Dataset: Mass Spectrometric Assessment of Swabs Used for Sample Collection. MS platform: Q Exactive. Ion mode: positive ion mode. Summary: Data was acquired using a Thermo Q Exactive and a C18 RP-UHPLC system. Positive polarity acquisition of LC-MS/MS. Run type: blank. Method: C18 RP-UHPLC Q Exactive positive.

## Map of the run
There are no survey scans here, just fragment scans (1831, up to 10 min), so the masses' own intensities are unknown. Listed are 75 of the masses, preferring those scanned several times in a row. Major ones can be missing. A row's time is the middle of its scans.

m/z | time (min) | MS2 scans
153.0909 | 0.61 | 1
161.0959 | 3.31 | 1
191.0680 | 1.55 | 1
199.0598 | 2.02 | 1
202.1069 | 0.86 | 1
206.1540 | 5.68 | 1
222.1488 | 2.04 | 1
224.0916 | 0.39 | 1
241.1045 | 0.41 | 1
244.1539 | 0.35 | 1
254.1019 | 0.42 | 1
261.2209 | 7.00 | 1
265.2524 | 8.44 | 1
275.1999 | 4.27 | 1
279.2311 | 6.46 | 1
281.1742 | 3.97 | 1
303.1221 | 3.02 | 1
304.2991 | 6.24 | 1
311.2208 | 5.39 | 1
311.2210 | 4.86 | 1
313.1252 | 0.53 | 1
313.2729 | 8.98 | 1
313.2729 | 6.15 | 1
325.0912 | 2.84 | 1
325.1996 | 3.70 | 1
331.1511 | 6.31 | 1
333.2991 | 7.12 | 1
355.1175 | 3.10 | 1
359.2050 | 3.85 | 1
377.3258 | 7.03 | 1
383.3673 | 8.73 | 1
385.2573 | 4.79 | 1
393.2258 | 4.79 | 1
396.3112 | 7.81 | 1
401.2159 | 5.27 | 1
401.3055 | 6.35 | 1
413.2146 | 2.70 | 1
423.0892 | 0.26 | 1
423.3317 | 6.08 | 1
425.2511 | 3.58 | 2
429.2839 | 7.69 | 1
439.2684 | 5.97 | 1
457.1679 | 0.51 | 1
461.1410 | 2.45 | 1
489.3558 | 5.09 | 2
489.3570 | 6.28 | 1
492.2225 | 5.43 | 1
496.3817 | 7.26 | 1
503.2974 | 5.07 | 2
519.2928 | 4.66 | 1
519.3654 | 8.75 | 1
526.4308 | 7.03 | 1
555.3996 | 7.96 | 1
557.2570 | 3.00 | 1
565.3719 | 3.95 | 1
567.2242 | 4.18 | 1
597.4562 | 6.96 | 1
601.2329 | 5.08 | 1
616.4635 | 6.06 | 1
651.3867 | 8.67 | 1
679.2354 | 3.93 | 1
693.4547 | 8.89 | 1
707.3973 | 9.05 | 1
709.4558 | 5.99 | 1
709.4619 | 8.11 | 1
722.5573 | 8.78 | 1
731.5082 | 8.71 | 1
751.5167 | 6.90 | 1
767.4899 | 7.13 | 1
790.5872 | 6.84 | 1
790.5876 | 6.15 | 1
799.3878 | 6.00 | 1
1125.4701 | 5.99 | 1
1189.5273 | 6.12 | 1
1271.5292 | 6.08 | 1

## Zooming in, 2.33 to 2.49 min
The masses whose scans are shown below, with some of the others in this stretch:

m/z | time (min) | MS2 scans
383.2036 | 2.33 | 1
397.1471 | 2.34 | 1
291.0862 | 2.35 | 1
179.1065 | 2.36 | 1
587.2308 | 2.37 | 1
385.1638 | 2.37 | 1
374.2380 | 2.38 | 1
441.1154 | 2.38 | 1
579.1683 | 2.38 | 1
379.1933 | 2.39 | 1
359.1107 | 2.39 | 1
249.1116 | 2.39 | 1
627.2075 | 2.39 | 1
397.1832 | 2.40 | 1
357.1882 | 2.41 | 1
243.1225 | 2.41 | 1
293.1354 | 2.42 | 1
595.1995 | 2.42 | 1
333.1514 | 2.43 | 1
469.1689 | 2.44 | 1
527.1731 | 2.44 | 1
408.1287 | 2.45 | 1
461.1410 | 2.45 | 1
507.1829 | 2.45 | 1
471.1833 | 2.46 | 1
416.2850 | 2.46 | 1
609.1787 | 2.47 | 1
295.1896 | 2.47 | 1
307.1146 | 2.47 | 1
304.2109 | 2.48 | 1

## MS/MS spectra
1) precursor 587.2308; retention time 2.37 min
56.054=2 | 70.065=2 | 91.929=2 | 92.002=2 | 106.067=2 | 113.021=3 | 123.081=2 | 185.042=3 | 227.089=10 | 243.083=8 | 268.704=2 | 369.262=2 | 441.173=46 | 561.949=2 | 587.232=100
Likely formula C25H40O14 ([M+Na]+, ion C25H40NaO14+). (p = 0.96).
Annotated peaks: 587.232 C25H40NaO14+ precursor; 441.173 C19H30NaO10+; 243.083 C9H16NaO6+; 227.089 C9H16NaO5+; 185.042 C6H10NaO5+; 113.021 C3H6NaO3+

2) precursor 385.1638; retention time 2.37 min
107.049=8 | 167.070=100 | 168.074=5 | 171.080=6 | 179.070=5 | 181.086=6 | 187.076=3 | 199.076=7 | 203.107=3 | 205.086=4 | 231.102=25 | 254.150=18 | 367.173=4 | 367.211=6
Likely formula C22H24O6 ([M+H]+, ion C22H25O6+). (p = 0.74).
Annotated peaks: 231.102 C14H15O3+; 205.086 C12H13O3+; 199.076 C13H11O2+; 181.086 C10H13O3+; 179.070 C10H11O3+; 171.080 C12H11O+; 167.070 C9H11O3+; 107.049 C7H7O+

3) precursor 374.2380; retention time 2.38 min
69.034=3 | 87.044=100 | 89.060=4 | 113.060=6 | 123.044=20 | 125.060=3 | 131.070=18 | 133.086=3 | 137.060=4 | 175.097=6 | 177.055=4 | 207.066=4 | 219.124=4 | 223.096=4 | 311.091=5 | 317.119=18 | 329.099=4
Tentative composition C15H36NO9+. (p = 0.66).
Structure candidates for C15H32O9 [M+NH4]+, most likely first: COC(O)COCCOCCOCCOCCOCCOCCO (41%); other (59%)
Annotated peaks: 177.055 C10H9O3+; 175.097 C8H15O4+; 137.060 C8H9O2+; 131.070 C6H11O3+; 123.044 C7H7O2+; 113.060 C6H9O2+; 87.044 C4H7O2+

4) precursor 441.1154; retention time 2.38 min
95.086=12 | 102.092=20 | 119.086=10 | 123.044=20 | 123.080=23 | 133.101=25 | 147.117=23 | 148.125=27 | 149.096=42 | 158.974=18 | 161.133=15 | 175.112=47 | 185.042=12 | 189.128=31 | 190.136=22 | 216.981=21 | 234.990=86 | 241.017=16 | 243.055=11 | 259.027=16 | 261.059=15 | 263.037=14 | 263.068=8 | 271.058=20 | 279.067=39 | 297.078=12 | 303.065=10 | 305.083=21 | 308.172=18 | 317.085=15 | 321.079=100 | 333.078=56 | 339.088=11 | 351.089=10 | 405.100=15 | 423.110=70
Low-mass fragments fit 161.133 C12H17+, 149.096 C10H13O+, 147.117 C11H15+, 123.044 C7H7O2+, 119.086 C9H11+, 102.092 C5H12NO+, 95.086 C7H11+.

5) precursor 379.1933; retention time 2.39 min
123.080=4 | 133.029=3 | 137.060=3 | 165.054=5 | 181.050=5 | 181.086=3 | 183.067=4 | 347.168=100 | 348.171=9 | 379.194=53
Tentative composition C22H24FN4O+. (p = 0.56).
Annotated peaks: 379.194 C22H24FN4O+ precursor; 347.168 C21H20FN4+ (loss of CH4O)

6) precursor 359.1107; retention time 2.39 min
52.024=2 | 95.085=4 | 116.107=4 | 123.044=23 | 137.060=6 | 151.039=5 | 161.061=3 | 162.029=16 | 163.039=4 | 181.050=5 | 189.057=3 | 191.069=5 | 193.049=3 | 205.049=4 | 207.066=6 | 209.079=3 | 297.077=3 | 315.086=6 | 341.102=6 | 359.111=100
Probably not a sample metabolite as such: calcium adduct ion, CaC11H24N2O7Na+. (p = 0.54)

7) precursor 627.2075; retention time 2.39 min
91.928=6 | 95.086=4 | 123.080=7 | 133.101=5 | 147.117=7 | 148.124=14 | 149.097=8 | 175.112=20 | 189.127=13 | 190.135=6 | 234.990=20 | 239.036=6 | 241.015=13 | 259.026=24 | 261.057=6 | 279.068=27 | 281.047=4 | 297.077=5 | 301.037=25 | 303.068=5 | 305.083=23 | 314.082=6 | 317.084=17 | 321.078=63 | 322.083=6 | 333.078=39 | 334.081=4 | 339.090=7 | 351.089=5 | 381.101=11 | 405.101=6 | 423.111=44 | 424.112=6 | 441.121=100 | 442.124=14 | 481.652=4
Low-mass fragments fit 149.097 C10H13O+, 147.117 C11H15+.

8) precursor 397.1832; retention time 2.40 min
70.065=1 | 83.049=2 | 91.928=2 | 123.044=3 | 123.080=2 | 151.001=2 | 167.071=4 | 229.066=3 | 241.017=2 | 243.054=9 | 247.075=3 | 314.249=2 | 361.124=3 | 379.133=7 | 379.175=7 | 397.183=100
Low-mass fragments fit 123.044 C7H7O2+, 83.049 C5H7O+, 70.065 C4H8N+.

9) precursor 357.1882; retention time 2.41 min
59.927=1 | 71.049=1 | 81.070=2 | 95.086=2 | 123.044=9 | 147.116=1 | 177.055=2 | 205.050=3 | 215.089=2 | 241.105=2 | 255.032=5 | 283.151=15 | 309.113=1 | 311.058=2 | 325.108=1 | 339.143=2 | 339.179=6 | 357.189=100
Neutral losses: H2O to 339.179. Candidate ion formulas, none certain: C16H30NaO7+ 0.76; C22H29O2S+ 0.13. If right, neutral C16H30O7, [M+Na]+. Under C16H30NaO7+: fragment formulas: 339.179 C16H28NaO6+, 283.151 C13H24NaO5+, 241.105 C10H18NaO5+, 215.089 C8H16NaO5+, 177.055 C10H9O3+, 147.116 C11H15+, 123.044 C7H7O2+, 95.086 C7H11+, 81.070 C6H9+, 71.049 C4H7O+.

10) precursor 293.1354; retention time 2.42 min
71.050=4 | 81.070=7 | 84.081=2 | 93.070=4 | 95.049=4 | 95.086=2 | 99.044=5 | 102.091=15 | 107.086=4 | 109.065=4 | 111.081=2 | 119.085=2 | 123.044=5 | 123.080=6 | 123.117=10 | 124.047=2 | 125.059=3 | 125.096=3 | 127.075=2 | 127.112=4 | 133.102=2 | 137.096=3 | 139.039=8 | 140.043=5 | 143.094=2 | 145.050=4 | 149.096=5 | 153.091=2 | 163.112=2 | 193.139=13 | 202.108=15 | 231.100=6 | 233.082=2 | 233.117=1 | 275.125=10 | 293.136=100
Neutral losses: H2O to 275.125. Low-mass fragments fit 149.096 C10H13O+, 145.050 C6H9O4+, 139.039 C7H7O3+, 137.096 C9H13O+, 127.112 C8H15O+, 127.075 C7H11O2+, 123.117 C9H15+, 123.044 C7H7O2+, 119.085 C9H11+, 111.081 C7H11O+, 109.065 C7H9O+, 107.086 C8H11+, 102.091 C5H12NO+, 99.044 C5H7O2+, 95.086 C7H11+, 95.049 C6H7O+, 93.070 C7H9+, 84.081 C5H10N+, 81.070 C6H9+, 71.050 C4H7O+.

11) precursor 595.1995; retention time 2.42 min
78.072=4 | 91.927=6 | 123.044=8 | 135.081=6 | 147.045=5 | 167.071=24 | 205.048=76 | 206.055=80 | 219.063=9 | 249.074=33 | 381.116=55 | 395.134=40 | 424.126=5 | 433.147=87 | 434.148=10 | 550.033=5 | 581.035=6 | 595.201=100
Likely formula C26H36O14 ([M+Na]+, ion C26H36NaO14+). (p = 0.98). Likely class: Lignan glycosides.
Structure candidates for C26H36O14 [M+Na]+, most likely first: COc1cc(CO)cc(OC)c1OC(CO)C(O)c1cc(OC)c(OC2OC(CO)C(O)C(O)C2O)c(OC)c1 (in silico) (20%); other (80%)
Annotated peaks: 595.201 C26H36NaO14+ precursor; 433.147 C20H26NaO9+; 395.134 C19H23O9+; 381.116 C16H22NaO9+; 249.074 C11H14NaO5+; 219.063 C10H12NaO4+; 206.055 C9H11NaO4+•; 205.048 C9H10NaO4+; 167.071 C9H11O3+; 135.081 C9H11O+; 123.044 C7H7O2+

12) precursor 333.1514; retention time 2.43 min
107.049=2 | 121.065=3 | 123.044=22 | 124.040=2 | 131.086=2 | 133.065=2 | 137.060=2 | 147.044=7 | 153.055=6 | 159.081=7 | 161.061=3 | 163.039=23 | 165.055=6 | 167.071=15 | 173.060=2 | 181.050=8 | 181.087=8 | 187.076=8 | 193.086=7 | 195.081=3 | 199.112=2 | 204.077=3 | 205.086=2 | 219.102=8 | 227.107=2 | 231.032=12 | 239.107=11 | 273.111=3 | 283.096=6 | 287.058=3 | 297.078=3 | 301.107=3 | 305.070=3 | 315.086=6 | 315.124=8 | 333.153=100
[M+Na]+ of C13H26O8; best candidate, uncertain: O=COCCOCCOCCOCCOCCOCCO. This ion alone may not settle the call. (p = 0.64).
Annotated peaks: 333.153 C13H26NaO8+ precursor; 205.086 C12H13O3+; 193.086 C11H13O3+; 181.087 C10H13O3+; 181.050 C9H9O4+; 173.060 C11H9O2+; 167.071 C9H11O3+; 165.055 C9H9O3+; 163.039 C9H7O3+; 161.061 C10H9O2+; 159.081 C11H11O+; 153.055 C8H9O3+; 147.044 C9H7O2+; 137.060 C8H9O2+; 133.065 C9H9O+; 131.086 C10H11+; 123.044 C7H7O2+; 121.065 C8H9O+; 107.049 C7H7O+

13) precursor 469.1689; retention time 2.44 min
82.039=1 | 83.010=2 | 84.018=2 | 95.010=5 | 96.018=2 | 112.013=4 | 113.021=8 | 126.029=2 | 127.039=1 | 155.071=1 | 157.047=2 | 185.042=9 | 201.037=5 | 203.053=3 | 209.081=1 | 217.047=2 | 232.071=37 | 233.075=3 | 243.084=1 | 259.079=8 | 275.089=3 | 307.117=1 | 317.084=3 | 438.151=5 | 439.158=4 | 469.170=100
[M+Na]+ of C20H30O11; a weak lead is COc1cc(C=CCO)cc(OC)c1OC(CO)COC1OC(CO)C(O)C(O)C1O or something close to it. (p = 0.64). Likely class: Organooxygen compounds.
Annotated peaks: 469.170 C20H30NaO11+ precursor; 439.158 C19H28NaO10+ (loss of CH2O); 438.151 C19H27NaO10+•; 317.084 C11H18NaO9+; 275.089 C13H16NaO5+; 259.079 C9H16NaO7+; 243.084 C9H16NaO6+; 232.071 C11H13NaO4+•; 217.047 C10H10NaO4+; 203.053 C6H12NaO6+; 201.037 C6H10NaO6+; 185.042 C6H10NaO5+; 157.047 C5H10NaO4+; 113.021 C3H6NaO3+; 95.010 C3H4NaO2+; 83.010 C2H4NaO2+

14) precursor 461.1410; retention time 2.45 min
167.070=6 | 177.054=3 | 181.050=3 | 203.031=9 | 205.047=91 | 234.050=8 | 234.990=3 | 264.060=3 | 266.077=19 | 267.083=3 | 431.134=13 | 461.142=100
Likely formula C21H26O10 ([M+Na]+, ion C21H26NaO10+). (p = 0.85).
Structure candidates for C21H26O10 [M+Na]+, most likely first: COc1cc(C(=O)C(CO)Oc2c(OC)cc(C(O)C(O)CO)cc2OC)ccc1O (in silico) (23%); other (77%)
Annotated peaks: 461.142 C21H26NaO10+ precursor; 266.077 C11H15NaO6+•; 205.047 C9H10NaO4+; 203.031 C9H8NaO4+; 167.070 C9H11O3+

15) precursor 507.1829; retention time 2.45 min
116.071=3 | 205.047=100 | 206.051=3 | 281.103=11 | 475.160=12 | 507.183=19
Tentative composition C23H32NaO11+. (p = 0.73).
Annotated peaks: 507.183 C23H32NaO11+ precursor; 475.160 C22H28NaO10+ (loss of CH4O); 281.103 C14H17O6+; 205.047 C9H10NaO4+

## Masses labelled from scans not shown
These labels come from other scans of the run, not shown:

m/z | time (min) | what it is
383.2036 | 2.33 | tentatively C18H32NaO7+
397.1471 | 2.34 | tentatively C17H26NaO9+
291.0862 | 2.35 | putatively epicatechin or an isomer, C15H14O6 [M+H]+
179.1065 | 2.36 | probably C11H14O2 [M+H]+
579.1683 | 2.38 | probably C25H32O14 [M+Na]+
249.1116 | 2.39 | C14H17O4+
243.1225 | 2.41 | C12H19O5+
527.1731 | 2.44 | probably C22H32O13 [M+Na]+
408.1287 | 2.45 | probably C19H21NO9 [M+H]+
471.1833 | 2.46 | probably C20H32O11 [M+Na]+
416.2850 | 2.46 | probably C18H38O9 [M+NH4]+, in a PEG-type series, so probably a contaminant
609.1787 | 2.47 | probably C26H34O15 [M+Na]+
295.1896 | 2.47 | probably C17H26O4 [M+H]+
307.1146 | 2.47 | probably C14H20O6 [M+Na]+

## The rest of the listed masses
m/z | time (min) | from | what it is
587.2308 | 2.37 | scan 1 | probably C25H40O14 [M+Na]+
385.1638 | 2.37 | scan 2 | probably C22H24O6 [M+H]+
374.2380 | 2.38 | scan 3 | tentatively C15H36NO9+
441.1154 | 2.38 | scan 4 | no label
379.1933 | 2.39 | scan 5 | tentatively C22H24FN4O+
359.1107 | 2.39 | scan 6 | probably a calcium adduct ion
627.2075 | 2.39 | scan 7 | no label
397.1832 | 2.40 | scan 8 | no label
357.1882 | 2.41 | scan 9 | no label
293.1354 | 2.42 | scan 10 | no label
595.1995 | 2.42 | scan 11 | probably C26H36O14 [M+Na]+
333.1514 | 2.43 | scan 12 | tentatively O=COCCOCCOCCOCCOCCOCCO, C13H26O8 [M+Na]+, usually a lab contaminant
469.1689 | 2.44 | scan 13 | tentatively COc1cc(C=CCO)cc(OC)c1OC(CO)COC1OC(CO)C(O)C(O)C1O or an isomer, C20H30O11 [M+Na]+
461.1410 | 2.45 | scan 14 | probably C21H26O10 [M+Na]+
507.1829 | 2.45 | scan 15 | tentatively C23H32NaO11+
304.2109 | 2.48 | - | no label